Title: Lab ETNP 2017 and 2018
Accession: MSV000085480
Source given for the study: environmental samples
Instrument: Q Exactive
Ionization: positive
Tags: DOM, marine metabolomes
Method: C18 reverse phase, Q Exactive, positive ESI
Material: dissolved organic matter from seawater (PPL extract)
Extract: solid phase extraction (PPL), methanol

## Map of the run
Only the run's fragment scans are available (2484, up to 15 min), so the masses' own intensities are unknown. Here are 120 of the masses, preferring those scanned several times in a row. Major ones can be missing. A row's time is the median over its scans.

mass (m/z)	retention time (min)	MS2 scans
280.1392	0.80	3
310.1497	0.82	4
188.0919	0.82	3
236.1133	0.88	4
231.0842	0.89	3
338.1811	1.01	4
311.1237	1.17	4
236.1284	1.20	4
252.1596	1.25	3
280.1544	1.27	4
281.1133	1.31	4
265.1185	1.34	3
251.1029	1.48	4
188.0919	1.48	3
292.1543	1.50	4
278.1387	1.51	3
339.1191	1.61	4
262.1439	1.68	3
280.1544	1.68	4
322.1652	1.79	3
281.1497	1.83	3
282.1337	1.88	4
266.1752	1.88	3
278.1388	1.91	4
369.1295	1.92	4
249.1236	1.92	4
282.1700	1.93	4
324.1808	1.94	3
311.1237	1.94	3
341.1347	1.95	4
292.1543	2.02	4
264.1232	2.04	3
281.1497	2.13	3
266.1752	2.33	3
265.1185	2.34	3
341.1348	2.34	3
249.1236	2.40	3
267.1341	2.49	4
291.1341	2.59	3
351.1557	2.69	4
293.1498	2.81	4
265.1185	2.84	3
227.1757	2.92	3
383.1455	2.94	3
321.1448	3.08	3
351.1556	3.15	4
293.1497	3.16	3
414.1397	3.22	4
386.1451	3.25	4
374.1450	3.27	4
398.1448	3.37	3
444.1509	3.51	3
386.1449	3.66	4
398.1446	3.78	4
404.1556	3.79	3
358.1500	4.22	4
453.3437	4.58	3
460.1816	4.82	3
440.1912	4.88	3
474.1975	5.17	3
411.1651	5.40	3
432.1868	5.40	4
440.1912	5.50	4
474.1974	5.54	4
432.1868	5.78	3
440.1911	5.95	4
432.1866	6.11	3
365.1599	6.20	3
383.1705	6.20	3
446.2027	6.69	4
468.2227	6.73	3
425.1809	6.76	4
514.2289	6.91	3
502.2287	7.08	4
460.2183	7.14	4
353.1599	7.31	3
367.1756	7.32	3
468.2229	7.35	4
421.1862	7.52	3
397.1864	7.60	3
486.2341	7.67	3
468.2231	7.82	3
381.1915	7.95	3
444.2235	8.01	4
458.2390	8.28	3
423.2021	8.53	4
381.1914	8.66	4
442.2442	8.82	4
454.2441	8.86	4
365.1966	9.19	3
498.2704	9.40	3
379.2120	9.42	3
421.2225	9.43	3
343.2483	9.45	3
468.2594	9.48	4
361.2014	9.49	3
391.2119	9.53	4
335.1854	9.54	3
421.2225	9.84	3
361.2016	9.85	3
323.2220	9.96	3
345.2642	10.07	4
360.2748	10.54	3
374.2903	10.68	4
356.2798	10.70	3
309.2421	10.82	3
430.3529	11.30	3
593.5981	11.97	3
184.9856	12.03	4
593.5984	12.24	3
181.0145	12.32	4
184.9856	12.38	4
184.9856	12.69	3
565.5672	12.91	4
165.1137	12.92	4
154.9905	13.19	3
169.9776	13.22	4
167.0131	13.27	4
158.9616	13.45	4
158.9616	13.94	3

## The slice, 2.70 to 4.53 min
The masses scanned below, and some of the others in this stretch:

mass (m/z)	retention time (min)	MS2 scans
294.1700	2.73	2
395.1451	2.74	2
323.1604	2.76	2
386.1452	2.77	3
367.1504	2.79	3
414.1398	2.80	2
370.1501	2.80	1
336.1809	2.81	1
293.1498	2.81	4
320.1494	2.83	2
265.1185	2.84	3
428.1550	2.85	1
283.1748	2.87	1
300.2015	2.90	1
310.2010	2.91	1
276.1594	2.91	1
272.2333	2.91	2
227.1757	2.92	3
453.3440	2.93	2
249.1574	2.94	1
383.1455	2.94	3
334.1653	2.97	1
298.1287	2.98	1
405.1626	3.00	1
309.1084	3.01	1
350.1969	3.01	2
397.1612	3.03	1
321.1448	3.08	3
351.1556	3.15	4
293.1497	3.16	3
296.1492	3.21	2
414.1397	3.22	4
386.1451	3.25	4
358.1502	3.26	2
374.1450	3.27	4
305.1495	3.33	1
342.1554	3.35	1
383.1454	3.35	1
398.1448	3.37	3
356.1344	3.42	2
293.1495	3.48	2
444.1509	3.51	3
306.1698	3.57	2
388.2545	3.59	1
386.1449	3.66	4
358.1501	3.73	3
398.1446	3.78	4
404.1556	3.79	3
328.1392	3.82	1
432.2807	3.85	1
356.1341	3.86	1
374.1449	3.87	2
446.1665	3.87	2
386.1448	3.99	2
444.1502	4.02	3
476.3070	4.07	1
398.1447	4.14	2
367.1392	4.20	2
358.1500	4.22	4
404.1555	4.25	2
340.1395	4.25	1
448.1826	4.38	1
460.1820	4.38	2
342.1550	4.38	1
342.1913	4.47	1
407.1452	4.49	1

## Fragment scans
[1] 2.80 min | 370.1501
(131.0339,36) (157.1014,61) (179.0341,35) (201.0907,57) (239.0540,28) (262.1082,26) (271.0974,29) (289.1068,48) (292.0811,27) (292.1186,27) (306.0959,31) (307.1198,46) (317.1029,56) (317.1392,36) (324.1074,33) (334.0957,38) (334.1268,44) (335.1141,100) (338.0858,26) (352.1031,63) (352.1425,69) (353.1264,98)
Losses from the precursor: H2O + NH3 to 335.1141, C2H6O to 324.1074. Fragments with one fitting formula: 157.1014 C12H13+. Formula: undetermined. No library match.

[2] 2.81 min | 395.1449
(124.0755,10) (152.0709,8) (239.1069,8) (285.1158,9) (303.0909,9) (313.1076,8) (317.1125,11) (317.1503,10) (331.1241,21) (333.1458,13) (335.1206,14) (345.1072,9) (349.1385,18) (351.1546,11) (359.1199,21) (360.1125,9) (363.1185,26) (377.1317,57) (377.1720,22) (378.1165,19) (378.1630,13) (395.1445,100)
Losses from the precursor: CH4O to 363.1185, CO2 to 351.1546, CH2O2 to 349.1385. Fragments with one fitting formula: 152.0709 C8H10NO2+. Formula: undetermined. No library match.

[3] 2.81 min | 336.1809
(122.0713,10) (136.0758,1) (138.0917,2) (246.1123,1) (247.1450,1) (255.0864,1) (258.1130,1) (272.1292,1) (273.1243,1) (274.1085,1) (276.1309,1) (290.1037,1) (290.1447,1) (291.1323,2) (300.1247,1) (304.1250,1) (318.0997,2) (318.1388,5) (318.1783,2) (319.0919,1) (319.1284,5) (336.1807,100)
Ion formula probably C18H26NO5+. The call may need more than this one scan.

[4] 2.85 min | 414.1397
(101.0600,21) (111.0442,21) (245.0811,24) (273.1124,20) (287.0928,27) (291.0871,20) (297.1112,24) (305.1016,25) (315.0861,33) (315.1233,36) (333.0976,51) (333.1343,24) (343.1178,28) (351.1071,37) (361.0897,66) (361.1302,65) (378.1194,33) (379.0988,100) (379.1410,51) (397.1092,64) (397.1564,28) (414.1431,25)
The ion is C18H24NO10+.

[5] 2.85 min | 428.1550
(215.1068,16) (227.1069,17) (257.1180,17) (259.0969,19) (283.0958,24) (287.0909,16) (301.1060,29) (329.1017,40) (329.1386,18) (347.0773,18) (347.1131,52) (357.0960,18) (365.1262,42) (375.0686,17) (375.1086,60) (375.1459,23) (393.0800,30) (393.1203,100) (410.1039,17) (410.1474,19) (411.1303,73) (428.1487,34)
Likely formula C19H22O10 ([M+NH4]+, ion C19H26NO10+).
Annotated peaks: 215.1068 = C14H15O2+; 227.1069 = C15H15O2+; 257.1180 = C16H17O3+; 259.0969 = C15H15O4+; 283.0958 = C17H15O4+; 287.0909 = C16H15O5+; 301.1060 = C17H17O5+; 329.1017 = C18H17O6+; 347.0773 = C17H15O8+; 347.1131 = C18H19O7+; 357.0960 = C19H17O7+; 375.1086 = C19H19O8+ loss of 2 H2O + NH3; 411.1303 = C19H23O10+ loss of NH3

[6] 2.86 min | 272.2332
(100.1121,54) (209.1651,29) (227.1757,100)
Losses from the precursor: C2H7N to 227.1757. Candidate ion formulas, none certain: C14H30N3O2+, score 0.86. If right, neutral C14H29N3O2, [M+H]+. If C14H30N3O2+: fragment formulas: 227.1757 C12H23N2O2+, 209.1651 C12H21N2O+, 100.1121 C6H14N+. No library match.

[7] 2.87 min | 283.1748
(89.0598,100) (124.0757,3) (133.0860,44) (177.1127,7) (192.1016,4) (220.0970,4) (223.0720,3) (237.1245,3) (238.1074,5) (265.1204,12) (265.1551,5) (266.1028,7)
Fragments with one fitting formula: 133.0860 C6H13O3+, 89.0598 C4H9O2+. Often a marker: 133.0860 (polyethylene glycol unit), 89.0598 (polyethylene glycol unit); isomers are possible. Candidate ion formulas, none certain: C12H27O7+, score 0.32. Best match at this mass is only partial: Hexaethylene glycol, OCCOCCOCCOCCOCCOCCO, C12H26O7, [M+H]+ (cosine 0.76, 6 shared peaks).

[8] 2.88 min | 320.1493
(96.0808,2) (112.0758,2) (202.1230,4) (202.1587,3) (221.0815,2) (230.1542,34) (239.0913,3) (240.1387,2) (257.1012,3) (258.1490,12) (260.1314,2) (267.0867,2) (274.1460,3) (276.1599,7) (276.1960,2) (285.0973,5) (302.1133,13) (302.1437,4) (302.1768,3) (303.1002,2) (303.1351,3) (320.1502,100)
Likely formula C17H21NO5 ([M+H]+, ion C17H22NO5+).
Annotated peaks: 96.0808 = C6H10N+; 112.0758 = C6H10NO+; 202.1230 = C13H16NO+; 202.1587 = C14H20N+; 221.0815 = C12H13O4+ loss of C5H9NO; 230.1542 = C15H20NO+ loss of C2H2O4; 239.0913 = C12H15O5+ loss of C5H7N; 240.1387 = C16H18NO+ loss of CH4O4; 258.1490 = C16H20NO2+ loss of CH2O3; 276.1599 = C16H22NO3+ loss of CO2; 320.1502 = precursor

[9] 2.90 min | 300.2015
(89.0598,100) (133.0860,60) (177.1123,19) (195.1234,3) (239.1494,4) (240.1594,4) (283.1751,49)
Hexaethylene glycol, OCCOCCOCCOCCOCCOCCO; C12H26O7, [M+NH4]+. No standard was run. Likely class: Organooxygen compounds.
Structure candidates for C12H26O7 [M+NH4]+, most likely first: 0.95 Hexaethylene glycol, OCCOCCOCCOCCOCCOCCO; 0.05 not listed
Annotated peaks: 89.0598 = C4H9O2+ from *CCOCCO; 133.0860 = C6H13O3+ from *CCOCCOCCO; 283.1751 = C12H27O7+ loss of NH3

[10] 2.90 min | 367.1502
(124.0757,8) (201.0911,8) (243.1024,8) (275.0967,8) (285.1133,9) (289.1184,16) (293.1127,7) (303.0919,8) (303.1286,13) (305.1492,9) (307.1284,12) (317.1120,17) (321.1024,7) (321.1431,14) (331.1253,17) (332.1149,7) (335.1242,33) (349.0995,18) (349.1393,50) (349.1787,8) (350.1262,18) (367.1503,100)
Ion formula probably C17H23N2O7+.
Annotated peaks: 124.0757 = C7H10NO+; 201.0911 = C13H13O2+; 243.1024 = C15H15O3+; 289.1184 = C15H17N2O4+ loss of C2H6O3; 293.1127 = C14H17N2O5+ loss of C3H6O2; 305.1492 = C16H21N2O4+ loss of CH2O3; 307.1284 = C15H19N2O5+ loss of C2H4O2; 317.1120 = C16H17N2O5+; 321.1431 = C16H21N2O5+ loss of CH2O2; 335.1242 = C16H19N2O6+ loss of CH4O; 349.1393 = C17H21N2O6+ loss of H2O; 367.1503 = precursor

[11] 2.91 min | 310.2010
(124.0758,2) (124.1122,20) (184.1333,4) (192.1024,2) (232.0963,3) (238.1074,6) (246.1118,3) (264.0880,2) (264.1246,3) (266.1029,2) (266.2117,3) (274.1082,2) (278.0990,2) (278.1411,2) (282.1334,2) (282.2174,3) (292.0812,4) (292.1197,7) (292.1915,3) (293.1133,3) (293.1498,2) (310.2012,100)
The ion is C17H28NO4+. This scan alone may not settle the call.
Annotated peaks: 124.0758 = C7H10NO+; 124.1122 = C8H14N+; 184.1333 = C10H18NO2+; 192.1024 = C11H14NO2+; 238.1074 = C12H16NO4+ loss of C5H12; 266.2117 = C16H28NO2+ loss of CO2; 292.1915 = C17H26NO3+ loss of H2O; 310.2012 = precursor

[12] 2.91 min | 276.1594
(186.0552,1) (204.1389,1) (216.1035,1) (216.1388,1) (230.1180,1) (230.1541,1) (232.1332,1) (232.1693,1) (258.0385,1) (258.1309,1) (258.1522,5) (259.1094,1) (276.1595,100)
Ion formula probably C16H22NO3+.

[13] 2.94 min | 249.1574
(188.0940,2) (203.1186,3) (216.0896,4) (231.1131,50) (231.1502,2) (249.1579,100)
The ion is C12H22N2NaO2+. Another ion of the same compound would help confirm this.

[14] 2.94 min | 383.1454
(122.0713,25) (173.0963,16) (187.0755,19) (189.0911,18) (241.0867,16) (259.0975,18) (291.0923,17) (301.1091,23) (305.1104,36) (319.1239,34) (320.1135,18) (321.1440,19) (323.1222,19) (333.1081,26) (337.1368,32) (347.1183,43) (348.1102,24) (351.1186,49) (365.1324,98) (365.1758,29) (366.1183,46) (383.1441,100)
Losses from the precursor: NH3 to 366.1183, CH4O to 351.1186. Fragments with one fitting formula: 122.0713 C6H8N3+. Formula: undetermined. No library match.

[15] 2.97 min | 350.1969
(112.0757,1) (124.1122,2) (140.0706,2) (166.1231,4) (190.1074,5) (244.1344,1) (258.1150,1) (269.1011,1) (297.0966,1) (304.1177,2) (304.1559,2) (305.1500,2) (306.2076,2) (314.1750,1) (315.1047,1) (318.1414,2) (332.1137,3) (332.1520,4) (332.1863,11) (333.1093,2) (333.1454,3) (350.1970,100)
Ion formula probably C19H28NO5+. This scan alone may not settle the call.
Annotated peaks: 112.0757 = C6H10NO+; 124.1122 = C8H14N+; 140.0706 = C7H10NO2+; 166.1231 = C10H16NO+; 190.1074 = C8H16NO4+; 244.1344 = C15H18NO2+; 306.2076 = C18H28NO3+ loss of CO2; 314.1750 = C19H24NO3+ loss of 2 H2O; 332.1863 = C19H26NO4+ loss of H2O; 350.1970 = precursor

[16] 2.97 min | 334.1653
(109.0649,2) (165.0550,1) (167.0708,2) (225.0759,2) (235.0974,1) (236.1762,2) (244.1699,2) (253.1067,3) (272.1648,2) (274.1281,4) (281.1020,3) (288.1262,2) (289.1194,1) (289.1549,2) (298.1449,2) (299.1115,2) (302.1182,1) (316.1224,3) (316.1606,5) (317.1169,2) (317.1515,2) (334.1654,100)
Losses from the precursor: 2 H2O to 298.1449. Fragments with one fitting formula: 167.0708 C9H11O3+, 109.0649 C7H9O+. Formula: undetermined. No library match.

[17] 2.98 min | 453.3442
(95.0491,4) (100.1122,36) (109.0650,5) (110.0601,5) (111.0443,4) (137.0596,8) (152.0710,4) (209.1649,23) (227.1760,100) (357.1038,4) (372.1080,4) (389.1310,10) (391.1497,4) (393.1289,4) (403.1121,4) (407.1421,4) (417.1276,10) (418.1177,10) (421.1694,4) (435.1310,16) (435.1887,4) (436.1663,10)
Ion formula probably C24H45N4O4+.
Annotated peaks: 100.1122 = C6H14N+; 109.0650 = C7H9O+; 110.0601 = C6H8NO+; 111.0443 = C6H7O2+; 137.0596 = C8H9O2+; 209.1649 = C12H21N2O+; 227.1760 = C12H23N2O2+

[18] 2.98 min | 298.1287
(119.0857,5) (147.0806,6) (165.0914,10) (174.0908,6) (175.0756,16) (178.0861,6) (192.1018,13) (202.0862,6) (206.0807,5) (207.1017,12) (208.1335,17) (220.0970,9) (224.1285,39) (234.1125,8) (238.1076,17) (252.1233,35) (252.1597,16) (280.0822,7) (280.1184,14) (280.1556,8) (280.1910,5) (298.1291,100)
Likely formula C14H19NO6 ([M+H]+, ion C14H20NO6+). Likely class: Carboxylic acids and derivatives.
Annotated peaks: 119.0857 = C9H11+; 147.0806 = C10H11O+; 165.0914 = C10H13O2+; 174.0908 = C11H12NO+; 175.0756 = C11H11O2+; 178.0861 = C10H12NO2+; 192.1018 = C11H14NO2+; 202.0862 = C12H12NO2+; 206.0807 = C11H12NO3+ loss of C3H8O3; 207.1017 = C12H15O3+ loss of C2H5NO3; 208.1335 = C12H18NO2+ loss of C2H2O4; 220.0970 = C12H14NO3+ loss of C2H6O3; 224.1285 = C12H18NO3+ loss of C2H2O3; 234.1125 = C13H16NO3+ loss of CH2O2 + H2O; 238.1076 = C12H16NO4+ loss of C2H4O2; 252.1233 = C13H18NO4+ loss of CH2O2; 280.1184 = C14H18NO5+ loss of H2O; 298.1291 = precursor

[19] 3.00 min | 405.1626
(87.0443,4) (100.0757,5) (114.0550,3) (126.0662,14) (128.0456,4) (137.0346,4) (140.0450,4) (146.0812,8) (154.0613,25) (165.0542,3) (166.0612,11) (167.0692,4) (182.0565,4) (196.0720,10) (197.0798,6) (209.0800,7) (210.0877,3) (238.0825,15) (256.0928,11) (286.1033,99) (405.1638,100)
Fragments with one fitting formula: 146.0812 C6H12NO3+, 126.0662 C5H8N3O+. Candidate ion formulas, none certain: C15H25N4O9+, score 0.12. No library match.

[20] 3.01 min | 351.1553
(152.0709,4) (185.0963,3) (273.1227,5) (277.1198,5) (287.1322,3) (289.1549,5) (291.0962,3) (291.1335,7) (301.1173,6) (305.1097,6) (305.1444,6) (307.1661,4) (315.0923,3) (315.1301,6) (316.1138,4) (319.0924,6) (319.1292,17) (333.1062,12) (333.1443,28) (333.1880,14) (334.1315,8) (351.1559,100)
Ion formula probably C17H23N2O6+.
Annotated peaks: 152.0709 = C8H10NO2+; 185.0963 = C13H13O+; 273.1227 = C15H17N2O3+ loss of C2H6O3; 289.1549 = C16H21N2O3+ loss of CH2O3; 291.0962 = C14H15N2O5+ loss of C3H8O; 291.1335 = C15H19N2O4+ loss of C2H4O2; 301.1173 = C16H17N2O4+; 307.1661 = C16H23N2O4+ loss of CO2; 319.1292 = C16H19N2O5+ loss of CH4O; 333.1443 = C17H21N2O5+ loss of H2O; 351.1559 = precursor

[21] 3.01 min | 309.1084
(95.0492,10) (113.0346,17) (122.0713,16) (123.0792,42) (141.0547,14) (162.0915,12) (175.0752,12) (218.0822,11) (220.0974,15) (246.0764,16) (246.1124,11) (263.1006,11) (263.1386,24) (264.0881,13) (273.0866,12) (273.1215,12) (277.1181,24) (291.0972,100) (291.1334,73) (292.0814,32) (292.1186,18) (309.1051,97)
Ion formula probably C14H17N2O6+.
Annotated peaks: 95.0492 = C6H7O+; 113.0346 = C4H5N2O2+; 141.0547 = C7H9O3+; 162.0915 = C10H12NO+; 175.0752 = C11H11O2+; 218.0822 = C12H12NO3+ loss of C2H5NO3; 220.0974 = C12H14NO3+ loss of C2H3NO3; 246.0764 = C13H12NO4+ loss of CH5NO2; 273.0866 = C14H13N2O4+ loss of 2 H2O; 291.0972 = C14H15N2O5+ loss of H2O; 292.0814 = C14H14NO6+ loss of NH3; 309.1051 = precursor

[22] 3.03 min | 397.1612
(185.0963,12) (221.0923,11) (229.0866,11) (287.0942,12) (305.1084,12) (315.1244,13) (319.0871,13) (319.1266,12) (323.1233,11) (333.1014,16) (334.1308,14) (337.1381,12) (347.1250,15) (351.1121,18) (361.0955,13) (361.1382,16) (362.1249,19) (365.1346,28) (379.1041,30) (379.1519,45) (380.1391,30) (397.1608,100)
Losses from the precursor: H2O to 379.1519, CH4O to 365.1346, H2O + NH3 to 362.1249. Formula: undetermined. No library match.

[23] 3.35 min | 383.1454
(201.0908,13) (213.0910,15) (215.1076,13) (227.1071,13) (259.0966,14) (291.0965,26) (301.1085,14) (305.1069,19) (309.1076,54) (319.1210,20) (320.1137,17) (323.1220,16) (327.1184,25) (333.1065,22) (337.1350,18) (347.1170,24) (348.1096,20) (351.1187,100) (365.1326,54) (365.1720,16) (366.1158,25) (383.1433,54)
Formula C17H22N2O8 ([M+H]+), rings plus double bonds: 8. No structure assigned.
Annotated peaks: 201.0908 = C13H13O2+; 213.0910 = C14H13O2+; 215.1076 = C14H15O2+; 227.1071 = C15H15O2+; 259.0966 = C15H15O4+; 291.0965 = C14H15N2O5+ loss of C3H8O3; 309.1076 = C14H17N2O6+ loss of C3H6O2; 320.1137 = C16H18NO6+ loss of CH5NO2; 327.1184 = C14H19N2O7+ loss of C3H4O; 333.1065 = C16H17N2O6+; 351.1187 = C16H19N2O7+ loss of CH4O; 365.1326 = C17H21N2O7+ loss of H2O; 383.1433 = precursor

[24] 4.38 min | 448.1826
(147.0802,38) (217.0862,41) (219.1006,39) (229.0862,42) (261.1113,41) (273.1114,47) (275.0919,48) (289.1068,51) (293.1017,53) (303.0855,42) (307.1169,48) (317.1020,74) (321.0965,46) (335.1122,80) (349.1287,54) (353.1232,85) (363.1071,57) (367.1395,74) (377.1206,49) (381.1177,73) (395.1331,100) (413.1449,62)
Likely metal adduct ion.

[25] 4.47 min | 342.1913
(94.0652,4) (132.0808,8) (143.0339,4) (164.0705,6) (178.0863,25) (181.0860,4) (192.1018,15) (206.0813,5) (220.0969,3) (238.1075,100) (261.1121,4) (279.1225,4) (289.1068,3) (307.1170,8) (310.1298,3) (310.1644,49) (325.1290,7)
The ion is C17H28NO6+.
Annotated peaks: 132.0808 = C9H10N+; 143.0339 = C6H7O4+; 164.0705 = C9H10NO2+; 178.0863 = C10H12NO2+; 181.0860 = C10H13O3+; 192.1018 = C11H14NO2+; 238.1075 = C12H16NO4+; 310.1644 = C16H24NO5+ loss of CH4O

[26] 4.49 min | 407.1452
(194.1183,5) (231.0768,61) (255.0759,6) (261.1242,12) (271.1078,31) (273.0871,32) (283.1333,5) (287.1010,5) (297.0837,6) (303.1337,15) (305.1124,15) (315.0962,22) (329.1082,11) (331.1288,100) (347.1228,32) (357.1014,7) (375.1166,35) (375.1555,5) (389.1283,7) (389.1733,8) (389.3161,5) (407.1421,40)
Ion formula probably C19H23N2O8+.
Annotated peaks: 194.1183 = C11H16NO2+; 231.0768 = C12H11N2O3+; 255.0759 = C14H11N2O3+; 261.1242 = C14H17N2O3+; 271.1078 = C15H15N2O3+; 273.0871 = C14H13N2O4+; 283.1333 = C18H19O3+; 303.1337 = C16H19N2O4+; 305.1124 = C15H17N2O5+; 315.0962 = C16H15N2O5+ loss of C3H8O3; 331.1288 = C17H19N2O5+ loss of C2H4O3; 347.1228 = C17H19N2O6+ loss of C2H4O2; 407.1421 = precursor

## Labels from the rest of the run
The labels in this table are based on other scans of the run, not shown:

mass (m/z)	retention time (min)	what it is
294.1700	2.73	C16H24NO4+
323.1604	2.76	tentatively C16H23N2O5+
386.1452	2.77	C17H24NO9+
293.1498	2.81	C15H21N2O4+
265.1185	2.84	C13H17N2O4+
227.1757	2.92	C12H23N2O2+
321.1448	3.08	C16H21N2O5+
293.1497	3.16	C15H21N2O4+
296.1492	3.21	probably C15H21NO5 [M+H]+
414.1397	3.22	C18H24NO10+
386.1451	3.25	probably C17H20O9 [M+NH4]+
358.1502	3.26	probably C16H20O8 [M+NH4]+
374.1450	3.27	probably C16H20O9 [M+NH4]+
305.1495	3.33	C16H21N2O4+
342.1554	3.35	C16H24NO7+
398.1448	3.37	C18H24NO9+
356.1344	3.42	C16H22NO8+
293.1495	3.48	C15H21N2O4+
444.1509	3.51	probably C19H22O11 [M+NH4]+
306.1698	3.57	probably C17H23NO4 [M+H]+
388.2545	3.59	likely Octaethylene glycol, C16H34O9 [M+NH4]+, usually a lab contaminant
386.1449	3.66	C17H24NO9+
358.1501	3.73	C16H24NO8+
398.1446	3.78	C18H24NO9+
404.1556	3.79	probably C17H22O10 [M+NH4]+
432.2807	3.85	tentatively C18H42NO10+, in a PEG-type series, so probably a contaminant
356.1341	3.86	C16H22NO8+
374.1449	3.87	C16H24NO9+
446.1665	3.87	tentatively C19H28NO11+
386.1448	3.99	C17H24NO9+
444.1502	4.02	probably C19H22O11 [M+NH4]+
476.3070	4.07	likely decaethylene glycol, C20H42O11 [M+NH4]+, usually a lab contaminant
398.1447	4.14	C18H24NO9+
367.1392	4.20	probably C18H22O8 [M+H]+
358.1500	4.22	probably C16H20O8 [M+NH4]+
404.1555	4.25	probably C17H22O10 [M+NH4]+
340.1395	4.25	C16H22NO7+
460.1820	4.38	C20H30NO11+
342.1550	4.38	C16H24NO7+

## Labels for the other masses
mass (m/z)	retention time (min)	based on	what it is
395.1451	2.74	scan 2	not assigned
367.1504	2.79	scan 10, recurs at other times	tentatively C17H23N2O7+ (perhaps background, or a peak's tail)
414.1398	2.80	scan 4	probably C18H24NO10+
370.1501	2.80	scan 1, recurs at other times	not assigned (perhaps background, or a peak's tail)
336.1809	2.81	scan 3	tentatively C18H26NO5+
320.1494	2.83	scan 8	probably C17H21NO5 [M+H]+
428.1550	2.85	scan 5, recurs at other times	probably C19H22O10 [M+NH4]+ (perhaps background, or a peak's tail)
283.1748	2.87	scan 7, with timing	probably [M+H]+ of the molecule that gives 300.2015 (Hexaethylene glycol), usually a lab contaminant
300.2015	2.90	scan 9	Hexaethylene glycol, C12H26O7 [M+NH4]+, usually a lab contaminant
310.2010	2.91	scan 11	probably C17H28NO4+
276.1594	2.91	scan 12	tentatively C16H22NO3+
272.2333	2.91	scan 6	not assigned
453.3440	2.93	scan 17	tentatively C24H45N4O4+
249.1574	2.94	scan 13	probably C12H22N2NaO2+
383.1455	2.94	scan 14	not assigned
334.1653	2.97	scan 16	not assigned
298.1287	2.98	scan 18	probably C14H19NO6 [M+H]+
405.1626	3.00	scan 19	not assigned
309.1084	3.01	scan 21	tentatively C14H17N2O6+
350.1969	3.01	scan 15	tentatively C19H28NO5+
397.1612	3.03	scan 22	not assigned
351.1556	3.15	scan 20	tentatively C17H23N2O6+
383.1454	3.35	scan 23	probably C17H22N2O8 [M+H]+
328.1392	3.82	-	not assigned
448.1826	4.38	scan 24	probably a metal adduct ion
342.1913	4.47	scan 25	C17H28NO6+
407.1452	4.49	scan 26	tentatively C19H23N2O8+

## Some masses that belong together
- At 2.90 min, 2 masses probably come from one molecule, Hexaethylene glycol (C12H26O7), usually a lab contaminant: 300.2015 [M+NH4]+ and 283.1748 [M+H]+.